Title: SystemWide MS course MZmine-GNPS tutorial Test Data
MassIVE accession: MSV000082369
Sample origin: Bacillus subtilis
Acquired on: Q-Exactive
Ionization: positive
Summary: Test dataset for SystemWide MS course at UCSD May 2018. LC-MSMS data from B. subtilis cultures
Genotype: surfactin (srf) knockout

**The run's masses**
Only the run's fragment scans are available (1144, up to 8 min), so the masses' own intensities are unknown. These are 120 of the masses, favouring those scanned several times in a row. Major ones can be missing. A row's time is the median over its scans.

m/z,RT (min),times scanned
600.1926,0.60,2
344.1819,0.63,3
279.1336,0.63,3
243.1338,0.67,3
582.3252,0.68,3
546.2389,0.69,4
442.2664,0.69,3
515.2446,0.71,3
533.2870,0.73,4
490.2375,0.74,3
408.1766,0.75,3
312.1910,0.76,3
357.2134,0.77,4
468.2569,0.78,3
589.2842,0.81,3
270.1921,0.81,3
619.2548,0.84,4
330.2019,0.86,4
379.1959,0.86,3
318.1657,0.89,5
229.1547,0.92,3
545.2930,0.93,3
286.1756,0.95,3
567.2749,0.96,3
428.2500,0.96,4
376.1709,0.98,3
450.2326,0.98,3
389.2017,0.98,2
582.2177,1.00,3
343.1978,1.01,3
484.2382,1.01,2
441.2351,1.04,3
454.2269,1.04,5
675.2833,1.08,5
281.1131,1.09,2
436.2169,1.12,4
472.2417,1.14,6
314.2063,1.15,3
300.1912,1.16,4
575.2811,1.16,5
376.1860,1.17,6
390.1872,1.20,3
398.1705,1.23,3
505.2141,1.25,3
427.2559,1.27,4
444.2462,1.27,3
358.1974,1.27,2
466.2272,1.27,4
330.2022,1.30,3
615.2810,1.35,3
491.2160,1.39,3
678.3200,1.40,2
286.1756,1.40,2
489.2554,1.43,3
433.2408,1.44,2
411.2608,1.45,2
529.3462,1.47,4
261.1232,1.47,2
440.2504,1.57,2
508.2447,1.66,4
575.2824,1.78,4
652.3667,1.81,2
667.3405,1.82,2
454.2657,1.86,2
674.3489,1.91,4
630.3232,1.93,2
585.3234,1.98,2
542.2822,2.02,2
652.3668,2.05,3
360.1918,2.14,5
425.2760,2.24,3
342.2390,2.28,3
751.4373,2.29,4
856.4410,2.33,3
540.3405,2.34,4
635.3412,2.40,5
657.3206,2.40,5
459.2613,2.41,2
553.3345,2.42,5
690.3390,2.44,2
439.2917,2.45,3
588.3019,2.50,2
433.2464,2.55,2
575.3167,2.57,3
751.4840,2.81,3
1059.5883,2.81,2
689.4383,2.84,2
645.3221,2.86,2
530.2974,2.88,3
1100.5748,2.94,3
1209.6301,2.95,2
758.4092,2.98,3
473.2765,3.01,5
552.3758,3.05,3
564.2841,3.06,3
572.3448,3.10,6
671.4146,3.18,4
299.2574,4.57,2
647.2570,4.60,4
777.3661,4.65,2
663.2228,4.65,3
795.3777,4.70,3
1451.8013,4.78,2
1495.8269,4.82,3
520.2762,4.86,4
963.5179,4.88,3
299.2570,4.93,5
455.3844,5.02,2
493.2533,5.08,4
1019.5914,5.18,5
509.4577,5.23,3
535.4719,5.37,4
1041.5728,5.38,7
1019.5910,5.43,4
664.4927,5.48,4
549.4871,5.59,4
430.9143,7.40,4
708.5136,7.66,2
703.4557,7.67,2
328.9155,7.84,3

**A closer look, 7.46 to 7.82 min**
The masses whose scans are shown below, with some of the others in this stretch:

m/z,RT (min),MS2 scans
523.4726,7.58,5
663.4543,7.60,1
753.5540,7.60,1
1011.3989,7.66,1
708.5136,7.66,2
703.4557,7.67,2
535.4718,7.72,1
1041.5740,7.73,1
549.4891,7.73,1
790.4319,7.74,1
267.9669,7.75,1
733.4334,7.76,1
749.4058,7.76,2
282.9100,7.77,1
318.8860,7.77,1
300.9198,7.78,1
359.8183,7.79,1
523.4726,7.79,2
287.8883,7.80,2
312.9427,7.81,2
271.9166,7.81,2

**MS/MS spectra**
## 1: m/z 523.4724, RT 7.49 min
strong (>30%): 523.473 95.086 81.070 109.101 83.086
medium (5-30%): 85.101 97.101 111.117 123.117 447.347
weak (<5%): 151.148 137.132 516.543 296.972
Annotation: Ion formula probably C33H63O4+.
Peak assignments:
- 523.473 precursor
- 151.148 C11H19+
- 137.132 C10H17+
- 123.117 C9H15+
- 111.117 C8H15+
- 109.101 C8H13+
- 97.101 C7H13+
- 95.086 C7H11+
- 85.101 C6H13+
- 83.086 C6H11+
- 81.070 C6H9+

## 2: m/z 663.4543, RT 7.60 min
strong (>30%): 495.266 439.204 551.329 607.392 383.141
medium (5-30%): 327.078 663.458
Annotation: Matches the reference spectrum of Tris(2,4-di-tert-butylphenyl)phosphate. Formula C42H63O4P, ion [M+H]+, structure CC(C)(C)c1ccc(OP(=O)(Oc2ccc(C(C)(C)C)cc2C(C)(C)C)Oc2ccc(C(C)(C)C)cc2C(C)(C)C)c(C(C)(C)C)c1.
Peak assignments:
- 663.458 precursor
- 607.392 C38H56O4P+ (C4H8 lost)
- 551.329 C34H48O4P+
- 495.266 C30H40O4P+
- 439.204 C26H32O4P+
- 383.141 C22H24O4P+

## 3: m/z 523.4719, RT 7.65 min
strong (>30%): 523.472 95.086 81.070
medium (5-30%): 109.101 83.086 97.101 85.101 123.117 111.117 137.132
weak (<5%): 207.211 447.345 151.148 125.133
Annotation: Ion formula probably C33H63O4+.
Peak assignments:
- 523.472 precursor
- 207.211 C15H27+
- 151.148 C11H19+
- 137.132 C10H17+
- 125.133 C9H17+
- 123.117 C9H15+
- 111.117 C8H15+
- 109.101 C8H13+
- 97.101 C7H13+
- 95.086 C7H11+
- 85.101 C6H13+
- 83.086 C6H11+
- 81.070 C6H9+

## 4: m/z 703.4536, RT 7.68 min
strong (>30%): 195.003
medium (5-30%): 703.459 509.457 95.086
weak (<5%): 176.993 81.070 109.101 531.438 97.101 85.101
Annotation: C35H69NaO10P+; most likely C35H69O10P as [M+Na]+. No structure assigned.
Peak assignments:
- 703.459 precursor
- 509.457 C32H61O4+
- 195.003 C3H9NaO6P+
- 95.086 C7H11+

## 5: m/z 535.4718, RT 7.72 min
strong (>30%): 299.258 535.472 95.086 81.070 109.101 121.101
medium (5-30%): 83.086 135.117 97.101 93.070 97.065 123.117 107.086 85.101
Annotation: The ion is C34H63O4+. Class: Glycerolipids.
Peak assignments:
- 535.472 precursor
- 299.258 C18H35O3+
- 135.117 C10H15+
- 123.117 C9H15+
- 121.101 C9H13+
- 109.101 C8H13+
- 107.086 C8H11+
- 97.101 C7H13+
- 97.065 C6H9O+
- 95.086 C7H11+
- 93.070 C7H9+
- 85.101 C6H13+
- 83.086 C6H11+
- 81.070 C6H9+

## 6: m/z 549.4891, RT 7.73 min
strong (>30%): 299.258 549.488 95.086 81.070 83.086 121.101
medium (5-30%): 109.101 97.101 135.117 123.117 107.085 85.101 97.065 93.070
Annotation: C35H65O4+; most likely C35H66O5 as [M+H-H2O]+. No structure assigned.
Peak assignments:
- 549.488 precursor
- 299.258 C18H35O3+
- 135.117 C10H15+
- 123.117 C9H15+
- 121.101 C9H13+
- 109.101 C8H13+
- 107.085 C8H11+
- 97.101 C7H13+
- 97.065 C6H9O+
- 95.086 C7H11+
- 93.070 C7H9+
- 85.101 C6H13+
- 83.086 C6H11+
- 81.070 C6H9+

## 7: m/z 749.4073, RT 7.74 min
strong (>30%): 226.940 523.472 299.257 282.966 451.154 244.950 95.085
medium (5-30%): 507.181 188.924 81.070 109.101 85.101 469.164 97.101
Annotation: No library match. No confident formula. Fragments with one fitting formula: 109.101 C8H13+, 97.101 C7H13+, 95.085 C7H11+, 85.101 C6H13+, 81.070 C6H9+.

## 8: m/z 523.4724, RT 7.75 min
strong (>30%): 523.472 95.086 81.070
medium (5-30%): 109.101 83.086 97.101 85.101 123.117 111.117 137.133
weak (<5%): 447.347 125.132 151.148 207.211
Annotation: Ion formula probably C33H63O4+.
Peak assignments:
- 523.472 precursor
- 207.211 C15H27+
- 151.148 C11H19+
- 137.133 C10H17+
- 125.132 C9H17+
- 123.117 C9H15+
- 111.117 C8H15+
- 109.101 C8H13+
- 97.101 C7H13+
- 95.086 C7H11+
- 85.101 C6H13+
- 83.086 C6H11+
- 81.070 C6H9+

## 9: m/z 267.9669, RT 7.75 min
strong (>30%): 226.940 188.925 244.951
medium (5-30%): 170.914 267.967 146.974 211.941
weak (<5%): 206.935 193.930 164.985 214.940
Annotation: Reads as inorganic or metal-containing ion.

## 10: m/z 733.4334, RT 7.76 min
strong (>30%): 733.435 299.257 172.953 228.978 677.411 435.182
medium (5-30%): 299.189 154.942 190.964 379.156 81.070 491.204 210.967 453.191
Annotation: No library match. No confident formula. Fragments with one fitting formula: 81.070 C6H9+.

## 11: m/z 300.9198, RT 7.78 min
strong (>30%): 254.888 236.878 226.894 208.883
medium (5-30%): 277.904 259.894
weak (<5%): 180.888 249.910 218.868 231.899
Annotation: Reads as inorganic or metal-containing ion.

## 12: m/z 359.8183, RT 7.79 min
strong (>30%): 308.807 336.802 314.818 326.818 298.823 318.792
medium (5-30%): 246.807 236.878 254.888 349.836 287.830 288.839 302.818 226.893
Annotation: Reads as inorganic or metal-containing ion.

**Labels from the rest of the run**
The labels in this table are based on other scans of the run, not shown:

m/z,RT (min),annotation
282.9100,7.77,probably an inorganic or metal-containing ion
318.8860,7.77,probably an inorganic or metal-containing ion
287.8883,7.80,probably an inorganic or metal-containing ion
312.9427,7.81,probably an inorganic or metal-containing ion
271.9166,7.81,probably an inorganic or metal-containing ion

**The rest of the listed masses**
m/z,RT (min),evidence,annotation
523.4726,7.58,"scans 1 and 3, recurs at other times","tentatively C33H63O4+ (perhaps background, or a peak's tail)"
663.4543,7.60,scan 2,"putatively Tris(2,4-di-tert-butylphenyl)phosphate, C42H63O4P [M+H]+, usually a lab contaminant"
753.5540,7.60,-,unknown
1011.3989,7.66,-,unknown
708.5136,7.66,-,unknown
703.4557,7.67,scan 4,probably C35H69O10P [M+Na]+
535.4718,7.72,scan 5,C34H63O4+
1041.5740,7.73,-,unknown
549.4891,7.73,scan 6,probably C35H66O5 [M+H-H2O]+
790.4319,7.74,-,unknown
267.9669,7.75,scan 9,probably an inorganic or metal-containing ion
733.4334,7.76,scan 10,unknown
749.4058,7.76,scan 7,unknown
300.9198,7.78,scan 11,probably an inorganic or metal-containing ion
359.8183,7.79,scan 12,probably an inorganic or metal-containing ion
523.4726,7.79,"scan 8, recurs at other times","tentatively C33H63O4+ (perhaps background, or a peak's tail)"